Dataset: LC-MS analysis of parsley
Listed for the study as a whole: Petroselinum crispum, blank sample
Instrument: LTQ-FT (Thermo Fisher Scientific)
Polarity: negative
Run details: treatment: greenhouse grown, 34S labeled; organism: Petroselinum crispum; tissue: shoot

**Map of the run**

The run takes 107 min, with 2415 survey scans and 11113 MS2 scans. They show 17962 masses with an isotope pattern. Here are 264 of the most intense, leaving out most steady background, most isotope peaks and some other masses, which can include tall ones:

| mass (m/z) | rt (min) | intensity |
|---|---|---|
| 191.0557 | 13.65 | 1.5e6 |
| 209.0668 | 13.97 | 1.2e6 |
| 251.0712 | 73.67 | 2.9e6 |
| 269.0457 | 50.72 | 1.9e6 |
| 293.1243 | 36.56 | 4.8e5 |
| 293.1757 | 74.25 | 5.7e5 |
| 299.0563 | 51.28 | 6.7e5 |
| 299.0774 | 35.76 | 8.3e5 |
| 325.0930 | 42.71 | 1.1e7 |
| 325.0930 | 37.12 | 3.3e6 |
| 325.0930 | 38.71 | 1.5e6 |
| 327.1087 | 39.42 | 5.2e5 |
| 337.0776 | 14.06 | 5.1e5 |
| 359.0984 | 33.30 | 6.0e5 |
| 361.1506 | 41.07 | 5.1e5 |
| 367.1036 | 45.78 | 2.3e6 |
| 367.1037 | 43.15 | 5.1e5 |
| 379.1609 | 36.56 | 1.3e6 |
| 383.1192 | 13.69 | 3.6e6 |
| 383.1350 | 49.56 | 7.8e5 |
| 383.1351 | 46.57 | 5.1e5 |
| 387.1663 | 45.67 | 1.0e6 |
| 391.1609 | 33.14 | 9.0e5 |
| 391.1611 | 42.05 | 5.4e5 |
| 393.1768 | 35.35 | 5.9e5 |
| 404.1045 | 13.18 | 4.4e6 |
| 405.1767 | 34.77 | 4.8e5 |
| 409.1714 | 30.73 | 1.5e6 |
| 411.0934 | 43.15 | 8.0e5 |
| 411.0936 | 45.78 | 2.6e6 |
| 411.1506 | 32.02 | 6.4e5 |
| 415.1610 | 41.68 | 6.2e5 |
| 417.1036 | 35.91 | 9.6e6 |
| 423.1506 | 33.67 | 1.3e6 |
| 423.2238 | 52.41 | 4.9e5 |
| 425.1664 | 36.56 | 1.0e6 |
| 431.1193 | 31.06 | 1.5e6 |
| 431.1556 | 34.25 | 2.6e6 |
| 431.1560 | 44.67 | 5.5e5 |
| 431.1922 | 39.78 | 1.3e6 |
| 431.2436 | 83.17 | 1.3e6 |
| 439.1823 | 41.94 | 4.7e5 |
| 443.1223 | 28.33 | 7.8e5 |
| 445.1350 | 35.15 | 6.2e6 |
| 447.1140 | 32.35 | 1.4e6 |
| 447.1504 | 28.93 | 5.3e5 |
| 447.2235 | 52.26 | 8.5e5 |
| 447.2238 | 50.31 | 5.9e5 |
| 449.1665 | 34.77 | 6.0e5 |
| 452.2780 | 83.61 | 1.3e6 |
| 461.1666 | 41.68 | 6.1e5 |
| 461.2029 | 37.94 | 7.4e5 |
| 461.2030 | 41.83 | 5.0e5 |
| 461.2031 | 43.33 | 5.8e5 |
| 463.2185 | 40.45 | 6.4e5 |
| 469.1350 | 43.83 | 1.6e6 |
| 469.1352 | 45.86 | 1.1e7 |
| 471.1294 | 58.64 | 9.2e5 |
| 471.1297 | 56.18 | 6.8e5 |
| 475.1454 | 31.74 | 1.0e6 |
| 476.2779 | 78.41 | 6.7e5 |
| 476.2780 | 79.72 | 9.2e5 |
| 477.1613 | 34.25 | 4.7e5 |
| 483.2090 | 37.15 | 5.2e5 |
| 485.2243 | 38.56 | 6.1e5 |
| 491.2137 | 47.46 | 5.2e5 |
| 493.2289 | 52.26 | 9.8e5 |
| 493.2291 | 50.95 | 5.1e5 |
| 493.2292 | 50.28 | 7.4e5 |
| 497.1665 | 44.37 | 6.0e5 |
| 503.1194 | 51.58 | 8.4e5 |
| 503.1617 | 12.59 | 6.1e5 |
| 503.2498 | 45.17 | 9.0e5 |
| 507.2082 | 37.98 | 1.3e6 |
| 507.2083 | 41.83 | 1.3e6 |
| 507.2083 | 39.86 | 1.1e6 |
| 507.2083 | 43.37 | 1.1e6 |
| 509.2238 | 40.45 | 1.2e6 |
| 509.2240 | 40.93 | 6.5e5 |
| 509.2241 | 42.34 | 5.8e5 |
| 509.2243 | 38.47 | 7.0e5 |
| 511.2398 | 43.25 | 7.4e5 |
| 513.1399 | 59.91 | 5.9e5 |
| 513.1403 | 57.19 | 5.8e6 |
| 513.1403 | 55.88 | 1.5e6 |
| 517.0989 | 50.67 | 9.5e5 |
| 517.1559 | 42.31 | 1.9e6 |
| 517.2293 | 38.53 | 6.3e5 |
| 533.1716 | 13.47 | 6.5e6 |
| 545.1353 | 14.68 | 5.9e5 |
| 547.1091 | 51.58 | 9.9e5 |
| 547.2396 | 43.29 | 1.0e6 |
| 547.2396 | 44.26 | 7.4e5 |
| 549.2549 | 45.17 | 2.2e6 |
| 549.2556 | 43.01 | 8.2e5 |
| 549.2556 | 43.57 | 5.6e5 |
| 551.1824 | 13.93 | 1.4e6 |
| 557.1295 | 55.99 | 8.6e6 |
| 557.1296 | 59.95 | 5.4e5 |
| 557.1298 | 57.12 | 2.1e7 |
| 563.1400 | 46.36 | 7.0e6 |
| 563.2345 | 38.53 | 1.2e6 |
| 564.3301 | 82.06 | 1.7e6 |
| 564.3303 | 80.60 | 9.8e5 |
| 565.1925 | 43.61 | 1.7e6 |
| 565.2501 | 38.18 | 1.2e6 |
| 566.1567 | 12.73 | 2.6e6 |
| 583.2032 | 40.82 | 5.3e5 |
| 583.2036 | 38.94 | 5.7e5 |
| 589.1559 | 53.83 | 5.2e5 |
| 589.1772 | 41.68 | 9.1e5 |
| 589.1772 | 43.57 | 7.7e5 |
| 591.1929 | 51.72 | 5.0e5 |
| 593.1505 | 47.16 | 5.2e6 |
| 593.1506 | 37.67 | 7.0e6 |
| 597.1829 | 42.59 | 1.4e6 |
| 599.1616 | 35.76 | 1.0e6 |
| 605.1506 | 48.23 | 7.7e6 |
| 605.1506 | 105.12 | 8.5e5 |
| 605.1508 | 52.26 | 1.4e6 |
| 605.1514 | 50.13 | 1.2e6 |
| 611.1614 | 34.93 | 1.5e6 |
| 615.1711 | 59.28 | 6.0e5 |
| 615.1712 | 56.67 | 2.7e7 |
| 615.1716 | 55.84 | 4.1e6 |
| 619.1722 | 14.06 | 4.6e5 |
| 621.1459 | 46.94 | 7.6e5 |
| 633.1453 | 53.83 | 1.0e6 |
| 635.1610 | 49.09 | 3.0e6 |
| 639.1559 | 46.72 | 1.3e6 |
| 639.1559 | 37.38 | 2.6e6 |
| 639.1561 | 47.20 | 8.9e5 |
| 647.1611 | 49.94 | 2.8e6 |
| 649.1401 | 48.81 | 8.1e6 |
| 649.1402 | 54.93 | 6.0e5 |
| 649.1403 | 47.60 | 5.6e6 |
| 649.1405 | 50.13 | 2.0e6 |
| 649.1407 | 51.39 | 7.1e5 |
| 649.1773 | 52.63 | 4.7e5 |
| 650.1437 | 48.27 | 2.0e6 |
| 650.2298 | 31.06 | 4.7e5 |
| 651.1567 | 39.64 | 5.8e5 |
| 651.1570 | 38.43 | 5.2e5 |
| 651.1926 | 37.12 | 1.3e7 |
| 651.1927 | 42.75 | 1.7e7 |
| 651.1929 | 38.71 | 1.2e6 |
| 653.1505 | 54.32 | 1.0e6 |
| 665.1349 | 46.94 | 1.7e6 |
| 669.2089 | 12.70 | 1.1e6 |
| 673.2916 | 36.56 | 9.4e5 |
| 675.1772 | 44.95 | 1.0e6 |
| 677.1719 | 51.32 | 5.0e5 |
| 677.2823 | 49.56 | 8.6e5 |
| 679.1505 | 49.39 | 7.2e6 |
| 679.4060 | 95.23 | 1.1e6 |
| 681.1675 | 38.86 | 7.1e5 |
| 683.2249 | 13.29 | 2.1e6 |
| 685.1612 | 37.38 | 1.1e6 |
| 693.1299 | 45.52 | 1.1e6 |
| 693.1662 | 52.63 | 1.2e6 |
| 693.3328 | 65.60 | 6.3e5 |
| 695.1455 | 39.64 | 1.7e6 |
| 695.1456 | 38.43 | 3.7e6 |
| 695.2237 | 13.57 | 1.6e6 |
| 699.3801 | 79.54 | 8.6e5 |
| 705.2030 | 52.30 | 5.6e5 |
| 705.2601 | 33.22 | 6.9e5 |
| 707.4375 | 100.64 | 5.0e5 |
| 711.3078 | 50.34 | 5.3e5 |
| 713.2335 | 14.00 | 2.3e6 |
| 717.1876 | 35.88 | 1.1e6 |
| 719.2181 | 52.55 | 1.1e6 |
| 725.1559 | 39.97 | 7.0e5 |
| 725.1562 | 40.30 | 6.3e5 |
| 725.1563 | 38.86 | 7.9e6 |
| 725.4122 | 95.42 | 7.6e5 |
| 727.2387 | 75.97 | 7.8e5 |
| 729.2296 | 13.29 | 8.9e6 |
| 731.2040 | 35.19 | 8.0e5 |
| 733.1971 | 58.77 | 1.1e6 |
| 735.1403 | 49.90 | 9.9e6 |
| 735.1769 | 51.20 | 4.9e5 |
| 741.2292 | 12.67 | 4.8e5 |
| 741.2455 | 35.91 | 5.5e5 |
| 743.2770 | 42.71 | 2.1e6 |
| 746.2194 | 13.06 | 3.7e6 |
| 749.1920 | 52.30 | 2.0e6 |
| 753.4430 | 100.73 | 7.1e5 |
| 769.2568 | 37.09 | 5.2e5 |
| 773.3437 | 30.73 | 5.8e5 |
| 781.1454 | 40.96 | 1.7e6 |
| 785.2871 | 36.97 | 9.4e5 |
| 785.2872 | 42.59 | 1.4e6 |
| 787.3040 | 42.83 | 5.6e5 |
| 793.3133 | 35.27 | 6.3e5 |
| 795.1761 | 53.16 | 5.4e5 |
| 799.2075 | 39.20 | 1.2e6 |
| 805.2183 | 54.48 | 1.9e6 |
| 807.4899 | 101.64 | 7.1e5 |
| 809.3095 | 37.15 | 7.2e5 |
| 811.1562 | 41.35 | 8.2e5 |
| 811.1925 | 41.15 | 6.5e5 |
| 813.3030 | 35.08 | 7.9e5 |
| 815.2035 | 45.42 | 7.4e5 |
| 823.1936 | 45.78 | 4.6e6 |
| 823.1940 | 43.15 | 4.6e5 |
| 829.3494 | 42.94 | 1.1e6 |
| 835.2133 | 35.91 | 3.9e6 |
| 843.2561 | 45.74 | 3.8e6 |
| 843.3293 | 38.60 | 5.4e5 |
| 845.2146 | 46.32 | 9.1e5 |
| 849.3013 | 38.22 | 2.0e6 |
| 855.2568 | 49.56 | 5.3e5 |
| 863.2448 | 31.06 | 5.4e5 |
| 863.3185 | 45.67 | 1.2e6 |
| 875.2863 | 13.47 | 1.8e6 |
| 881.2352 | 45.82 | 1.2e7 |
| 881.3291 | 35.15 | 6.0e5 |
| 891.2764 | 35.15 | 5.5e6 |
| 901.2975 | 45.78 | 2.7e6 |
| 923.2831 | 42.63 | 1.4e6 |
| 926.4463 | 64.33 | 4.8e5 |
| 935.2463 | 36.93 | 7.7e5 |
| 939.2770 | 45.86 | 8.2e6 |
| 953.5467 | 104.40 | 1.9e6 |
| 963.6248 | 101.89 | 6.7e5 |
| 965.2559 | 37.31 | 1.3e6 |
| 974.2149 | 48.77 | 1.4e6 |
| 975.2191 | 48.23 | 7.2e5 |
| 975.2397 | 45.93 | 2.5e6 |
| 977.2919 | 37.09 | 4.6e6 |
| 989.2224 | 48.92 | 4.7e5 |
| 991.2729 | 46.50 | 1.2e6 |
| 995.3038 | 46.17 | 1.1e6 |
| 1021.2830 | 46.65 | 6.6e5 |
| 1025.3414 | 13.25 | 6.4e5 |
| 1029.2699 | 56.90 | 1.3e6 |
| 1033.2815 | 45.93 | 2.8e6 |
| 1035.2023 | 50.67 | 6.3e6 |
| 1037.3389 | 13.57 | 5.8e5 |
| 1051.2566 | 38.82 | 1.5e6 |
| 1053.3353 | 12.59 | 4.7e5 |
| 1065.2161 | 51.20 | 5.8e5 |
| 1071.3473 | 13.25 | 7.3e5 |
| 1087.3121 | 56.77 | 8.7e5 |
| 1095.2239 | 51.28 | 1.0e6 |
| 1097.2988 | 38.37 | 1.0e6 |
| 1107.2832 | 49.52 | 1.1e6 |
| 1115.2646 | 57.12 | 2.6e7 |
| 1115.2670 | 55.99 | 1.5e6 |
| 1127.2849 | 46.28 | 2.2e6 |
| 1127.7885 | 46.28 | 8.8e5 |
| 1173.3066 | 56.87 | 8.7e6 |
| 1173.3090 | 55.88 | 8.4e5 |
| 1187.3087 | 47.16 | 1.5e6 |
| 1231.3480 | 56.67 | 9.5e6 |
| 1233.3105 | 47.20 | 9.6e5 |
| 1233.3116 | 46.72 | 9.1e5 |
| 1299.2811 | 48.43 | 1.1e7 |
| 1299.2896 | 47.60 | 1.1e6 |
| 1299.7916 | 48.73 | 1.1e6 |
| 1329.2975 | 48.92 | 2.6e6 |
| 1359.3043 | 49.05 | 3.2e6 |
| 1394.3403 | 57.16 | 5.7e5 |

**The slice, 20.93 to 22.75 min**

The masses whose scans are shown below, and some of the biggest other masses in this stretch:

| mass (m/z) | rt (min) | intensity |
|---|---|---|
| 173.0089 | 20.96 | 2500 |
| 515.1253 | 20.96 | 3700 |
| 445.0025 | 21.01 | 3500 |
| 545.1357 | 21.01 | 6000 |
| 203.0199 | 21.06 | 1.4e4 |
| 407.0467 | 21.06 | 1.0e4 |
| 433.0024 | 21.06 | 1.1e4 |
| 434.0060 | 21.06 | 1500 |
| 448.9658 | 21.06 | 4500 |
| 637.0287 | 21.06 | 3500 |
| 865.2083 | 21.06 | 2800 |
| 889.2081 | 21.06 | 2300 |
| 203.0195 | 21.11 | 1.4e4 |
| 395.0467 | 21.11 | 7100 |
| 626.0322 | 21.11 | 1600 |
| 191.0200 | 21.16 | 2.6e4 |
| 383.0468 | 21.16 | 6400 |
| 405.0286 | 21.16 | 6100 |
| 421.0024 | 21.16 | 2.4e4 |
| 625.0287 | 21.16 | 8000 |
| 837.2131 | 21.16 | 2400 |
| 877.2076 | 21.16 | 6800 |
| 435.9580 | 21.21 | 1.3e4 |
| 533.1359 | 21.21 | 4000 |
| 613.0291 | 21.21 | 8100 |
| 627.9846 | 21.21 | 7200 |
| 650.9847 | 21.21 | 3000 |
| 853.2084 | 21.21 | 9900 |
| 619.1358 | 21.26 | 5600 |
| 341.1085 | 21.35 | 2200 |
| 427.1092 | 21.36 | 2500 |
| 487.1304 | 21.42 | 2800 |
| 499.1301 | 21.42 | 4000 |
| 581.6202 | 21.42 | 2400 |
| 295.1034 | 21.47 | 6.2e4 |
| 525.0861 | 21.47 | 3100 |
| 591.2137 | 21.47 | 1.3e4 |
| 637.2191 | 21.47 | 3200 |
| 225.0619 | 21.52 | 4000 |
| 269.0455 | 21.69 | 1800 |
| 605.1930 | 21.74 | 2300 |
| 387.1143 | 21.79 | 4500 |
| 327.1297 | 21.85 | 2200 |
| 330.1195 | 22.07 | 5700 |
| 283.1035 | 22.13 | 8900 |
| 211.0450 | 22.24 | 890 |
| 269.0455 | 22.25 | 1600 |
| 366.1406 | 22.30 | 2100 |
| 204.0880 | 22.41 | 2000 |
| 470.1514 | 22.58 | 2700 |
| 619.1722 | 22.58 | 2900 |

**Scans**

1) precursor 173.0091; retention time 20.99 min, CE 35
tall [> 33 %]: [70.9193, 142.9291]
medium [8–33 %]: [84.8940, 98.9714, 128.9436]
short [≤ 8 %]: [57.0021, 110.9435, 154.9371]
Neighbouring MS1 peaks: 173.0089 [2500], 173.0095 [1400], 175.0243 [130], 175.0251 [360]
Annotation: Ion formula probably C6H5O6-. Another ion of the same compound would help confirm this. Much of the strong signal is not assigned to this ion.

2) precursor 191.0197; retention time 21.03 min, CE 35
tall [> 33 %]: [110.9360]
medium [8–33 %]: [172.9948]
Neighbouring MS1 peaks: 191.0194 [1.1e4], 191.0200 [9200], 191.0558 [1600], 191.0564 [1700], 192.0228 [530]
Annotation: Ion formula probably C6H7O7-. Much of the strong signal is not assigned to this ion. The spectrum may be mixed.

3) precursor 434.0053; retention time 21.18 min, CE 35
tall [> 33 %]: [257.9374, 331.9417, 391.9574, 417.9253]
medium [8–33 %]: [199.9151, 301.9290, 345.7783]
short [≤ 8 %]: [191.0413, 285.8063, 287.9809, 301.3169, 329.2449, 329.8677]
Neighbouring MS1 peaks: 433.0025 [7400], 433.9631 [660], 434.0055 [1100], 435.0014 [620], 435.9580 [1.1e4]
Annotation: Likely inorganic or metal-containing ion. (p = 0.65)

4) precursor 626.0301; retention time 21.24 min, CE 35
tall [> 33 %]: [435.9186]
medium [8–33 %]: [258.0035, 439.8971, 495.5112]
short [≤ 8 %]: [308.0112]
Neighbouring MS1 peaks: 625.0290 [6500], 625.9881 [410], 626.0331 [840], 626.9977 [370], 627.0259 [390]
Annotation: Likely inorganic or metal-containing ion. (p = 0.65)

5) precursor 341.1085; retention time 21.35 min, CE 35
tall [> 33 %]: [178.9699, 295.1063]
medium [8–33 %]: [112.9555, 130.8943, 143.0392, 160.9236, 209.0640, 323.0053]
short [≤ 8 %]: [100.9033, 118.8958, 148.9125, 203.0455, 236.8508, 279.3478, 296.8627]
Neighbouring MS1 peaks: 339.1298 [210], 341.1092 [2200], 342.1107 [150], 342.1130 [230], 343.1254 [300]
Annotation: Ion formula probably C12H21O11-. Much of the strong signal is not assigned to this ion.

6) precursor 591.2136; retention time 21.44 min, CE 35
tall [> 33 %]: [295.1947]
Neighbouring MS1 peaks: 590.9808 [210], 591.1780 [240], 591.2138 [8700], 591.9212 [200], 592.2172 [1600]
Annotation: Formula candidates: C35H31N2O7- 0.23.

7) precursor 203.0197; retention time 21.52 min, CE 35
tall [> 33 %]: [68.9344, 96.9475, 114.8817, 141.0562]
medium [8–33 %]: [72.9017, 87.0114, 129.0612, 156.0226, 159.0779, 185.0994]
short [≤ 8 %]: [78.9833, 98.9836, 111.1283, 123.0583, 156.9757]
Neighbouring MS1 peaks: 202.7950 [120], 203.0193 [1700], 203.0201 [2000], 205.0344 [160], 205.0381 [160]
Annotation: Unknown.

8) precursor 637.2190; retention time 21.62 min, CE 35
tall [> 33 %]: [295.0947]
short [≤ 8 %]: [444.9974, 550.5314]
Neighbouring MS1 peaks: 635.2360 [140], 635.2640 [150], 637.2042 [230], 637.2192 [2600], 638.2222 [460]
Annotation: Formula candidates: C27H43O13P2- 0.40.

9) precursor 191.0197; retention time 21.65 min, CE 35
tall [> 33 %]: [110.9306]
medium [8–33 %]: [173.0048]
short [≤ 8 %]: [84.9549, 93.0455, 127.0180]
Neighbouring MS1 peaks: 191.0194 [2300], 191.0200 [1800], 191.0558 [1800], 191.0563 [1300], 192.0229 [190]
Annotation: Likely inorganic or metal-containing ion. A better scan would help confirm this. (p = 0.78) The spectrum may be mixed.

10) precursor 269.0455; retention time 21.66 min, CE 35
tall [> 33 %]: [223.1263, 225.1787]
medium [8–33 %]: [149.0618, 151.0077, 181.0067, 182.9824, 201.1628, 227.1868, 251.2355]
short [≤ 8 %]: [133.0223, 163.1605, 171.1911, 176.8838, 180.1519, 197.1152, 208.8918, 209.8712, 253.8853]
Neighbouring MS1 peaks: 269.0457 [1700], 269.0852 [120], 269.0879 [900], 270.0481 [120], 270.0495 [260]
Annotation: Ion formula probably C15H9O5-. Much of the strong signal is not assigned to this ion.

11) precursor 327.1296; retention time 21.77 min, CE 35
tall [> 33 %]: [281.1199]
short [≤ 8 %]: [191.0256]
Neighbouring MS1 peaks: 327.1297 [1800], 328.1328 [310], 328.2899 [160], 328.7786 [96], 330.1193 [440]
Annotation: Formula candidates: C22H16FN2- 0.18.

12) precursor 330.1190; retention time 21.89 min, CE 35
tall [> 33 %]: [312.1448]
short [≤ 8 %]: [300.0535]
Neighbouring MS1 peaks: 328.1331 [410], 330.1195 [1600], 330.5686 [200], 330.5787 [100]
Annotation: Ion formula C14H20NO8-; adduct and structure open. A better scan would help confirm this. Much of the strong signal is not assigned to this ion.

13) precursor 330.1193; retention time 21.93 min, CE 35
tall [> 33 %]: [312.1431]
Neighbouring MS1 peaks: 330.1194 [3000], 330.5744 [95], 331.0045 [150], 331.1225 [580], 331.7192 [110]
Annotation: Ion formula C14H20NO8-; adduct and structure open. A better scan would help confirm this. Much of the strong signal is not assigned to this ion.

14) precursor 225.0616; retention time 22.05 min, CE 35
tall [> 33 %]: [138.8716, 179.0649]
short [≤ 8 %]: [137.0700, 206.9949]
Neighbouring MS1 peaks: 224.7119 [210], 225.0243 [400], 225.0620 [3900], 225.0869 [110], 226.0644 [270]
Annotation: Ion formula probably C7H13O8-. Much of the strong signal is not assigned to this ion.

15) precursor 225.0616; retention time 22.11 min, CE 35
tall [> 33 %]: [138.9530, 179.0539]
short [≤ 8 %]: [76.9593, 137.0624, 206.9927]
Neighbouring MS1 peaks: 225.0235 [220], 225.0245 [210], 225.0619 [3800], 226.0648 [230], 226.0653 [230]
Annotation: Ion formula probably C7H13O8-.

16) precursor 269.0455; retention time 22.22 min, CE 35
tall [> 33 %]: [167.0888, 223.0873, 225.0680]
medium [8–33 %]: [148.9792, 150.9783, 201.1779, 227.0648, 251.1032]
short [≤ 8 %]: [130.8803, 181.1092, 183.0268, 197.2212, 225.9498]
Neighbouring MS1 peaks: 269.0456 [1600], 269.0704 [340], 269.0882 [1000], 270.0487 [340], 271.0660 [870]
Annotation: Ion formula probably C15H9O5-. A better scan would help confirm this. Much of the strong signal is not assigned to this ion.

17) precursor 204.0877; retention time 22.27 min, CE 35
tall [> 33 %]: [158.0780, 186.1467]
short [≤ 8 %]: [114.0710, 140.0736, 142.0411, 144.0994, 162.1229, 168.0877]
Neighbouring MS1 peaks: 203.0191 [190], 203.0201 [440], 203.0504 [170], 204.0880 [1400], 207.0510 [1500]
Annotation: Ion formula probably C8H14NO5-. Much of the strong signal is not assigned to this ion.

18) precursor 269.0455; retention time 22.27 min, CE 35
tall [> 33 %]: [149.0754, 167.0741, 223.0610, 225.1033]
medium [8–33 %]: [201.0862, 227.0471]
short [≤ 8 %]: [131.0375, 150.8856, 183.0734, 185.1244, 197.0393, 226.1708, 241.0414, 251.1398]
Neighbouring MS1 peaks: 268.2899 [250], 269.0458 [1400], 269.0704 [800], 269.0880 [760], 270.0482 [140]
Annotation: Ion formula probably C15H9O5-. A better scan would help confirm this. Much of the strong signal is not assigned to this ion. The spectrum may be mixed.

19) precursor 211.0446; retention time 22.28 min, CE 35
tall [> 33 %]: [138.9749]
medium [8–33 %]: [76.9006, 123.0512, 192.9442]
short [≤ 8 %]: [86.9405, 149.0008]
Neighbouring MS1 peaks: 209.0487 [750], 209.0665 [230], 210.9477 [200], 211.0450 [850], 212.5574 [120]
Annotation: Likely inorganic or metal-containing ion. (p = 0.65)

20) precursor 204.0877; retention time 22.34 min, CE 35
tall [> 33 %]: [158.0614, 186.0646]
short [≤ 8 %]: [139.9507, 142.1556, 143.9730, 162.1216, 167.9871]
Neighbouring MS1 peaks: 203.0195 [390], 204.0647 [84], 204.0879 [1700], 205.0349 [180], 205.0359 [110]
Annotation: Ion formula probably C8H14NO5-. A better scan would help confirm this. Much of the strong signal is not assigned to this ion.

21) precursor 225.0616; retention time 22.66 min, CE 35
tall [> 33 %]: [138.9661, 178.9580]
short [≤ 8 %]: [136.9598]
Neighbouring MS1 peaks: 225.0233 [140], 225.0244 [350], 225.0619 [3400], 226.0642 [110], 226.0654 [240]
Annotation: Ion formula probably C7H13O8-. Much of the strong signal is not assigned to this ion.

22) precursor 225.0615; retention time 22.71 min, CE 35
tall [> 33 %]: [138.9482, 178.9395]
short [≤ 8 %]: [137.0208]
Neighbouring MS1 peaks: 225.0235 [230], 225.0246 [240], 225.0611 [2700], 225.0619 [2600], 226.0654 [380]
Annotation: Ion formula probably C7H13O8-. Much of the strong signal is not assigned to this ion. The spectrum may be mixed.

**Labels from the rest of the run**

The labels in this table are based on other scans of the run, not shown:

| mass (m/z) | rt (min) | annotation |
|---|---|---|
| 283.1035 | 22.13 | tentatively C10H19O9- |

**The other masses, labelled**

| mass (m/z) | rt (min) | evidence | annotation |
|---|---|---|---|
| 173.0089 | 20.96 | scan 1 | tentatively C6H5O6- (the spectrum may be mixed) |
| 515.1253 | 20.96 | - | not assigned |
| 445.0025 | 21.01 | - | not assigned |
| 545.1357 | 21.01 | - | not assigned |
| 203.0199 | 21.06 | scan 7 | not assigned |
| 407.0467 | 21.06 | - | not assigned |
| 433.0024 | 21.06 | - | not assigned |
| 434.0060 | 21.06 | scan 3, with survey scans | probably an isotope peak of 433.0024 |
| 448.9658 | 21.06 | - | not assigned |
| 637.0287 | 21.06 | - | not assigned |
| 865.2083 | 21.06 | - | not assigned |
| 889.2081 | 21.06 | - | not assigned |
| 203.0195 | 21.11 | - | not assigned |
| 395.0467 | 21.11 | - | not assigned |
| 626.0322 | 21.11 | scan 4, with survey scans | probably an isotope peak of 625.0287 |
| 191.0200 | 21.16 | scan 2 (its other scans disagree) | tentatively C6H7O7- (the spectrum may be mixed), which with 383.0468 and 405.0286 fits [M-H]- of C6H8O7 |
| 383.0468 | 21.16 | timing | probably [2M-H]- of the molecule that gives 191.0200 (tentatively C6H8O7) |
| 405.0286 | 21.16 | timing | probably [2M+Na-2H]- of the molecule that gives 191.0200 (tentatively C6H8O7) |
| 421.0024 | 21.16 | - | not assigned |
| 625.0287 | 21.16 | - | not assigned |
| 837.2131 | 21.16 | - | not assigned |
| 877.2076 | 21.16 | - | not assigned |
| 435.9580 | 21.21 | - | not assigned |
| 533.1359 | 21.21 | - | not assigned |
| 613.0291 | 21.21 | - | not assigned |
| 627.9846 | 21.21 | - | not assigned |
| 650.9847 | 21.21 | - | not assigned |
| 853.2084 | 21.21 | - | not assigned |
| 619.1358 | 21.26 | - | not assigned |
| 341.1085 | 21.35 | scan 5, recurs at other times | tentatively C12H21O11- (the spectrum may be mixed) (perhaps background, or a peak's tail) |
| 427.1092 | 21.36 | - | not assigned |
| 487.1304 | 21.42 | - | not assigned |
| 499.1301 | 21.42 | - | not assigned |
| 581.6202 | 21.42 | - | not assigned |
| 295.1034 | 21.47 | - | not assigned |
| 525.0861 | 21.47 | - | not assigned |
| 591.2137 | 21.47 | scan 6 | not assigned |
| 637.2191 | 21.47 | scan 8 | not assigned |
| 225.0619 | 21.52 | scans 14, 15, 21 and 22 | tentatively C7H13O8- (the spectrum may be mixed) |
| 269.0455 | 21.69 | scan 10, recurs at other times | tentatively C15H9O5- (the spectrum may be mixed) (perhaps background, or a peak's tail) |
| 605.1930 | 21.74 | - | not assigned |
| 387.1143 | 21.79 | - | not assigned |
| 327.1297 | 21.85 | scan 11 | not assigned |
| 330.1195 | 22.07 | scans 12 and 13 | probably C14H20NO8- (the spectrum may be mixed) |
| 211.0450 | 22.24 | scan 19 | probably an inorganic or metal-containing ion |
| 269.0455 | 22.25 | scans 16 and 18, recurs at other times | tentatively C15H9O5- (the spectrum may be mixed) (perhaps background, or a peak's tail) |
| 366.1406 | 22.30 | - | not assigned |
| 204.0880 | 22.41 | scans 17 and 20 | tentatively C8H14NO5- (the spectrum may be mixed) |
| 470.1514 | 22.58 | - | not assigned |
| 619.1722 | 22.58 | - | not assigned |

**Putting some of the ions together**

- At 21.16 min, 3 masses probably come from one molecule, C6H8O7: 191.0200 [M-H]-, 383.0468 [2M-H]- and 405.0286 [2M+Na-2H]-.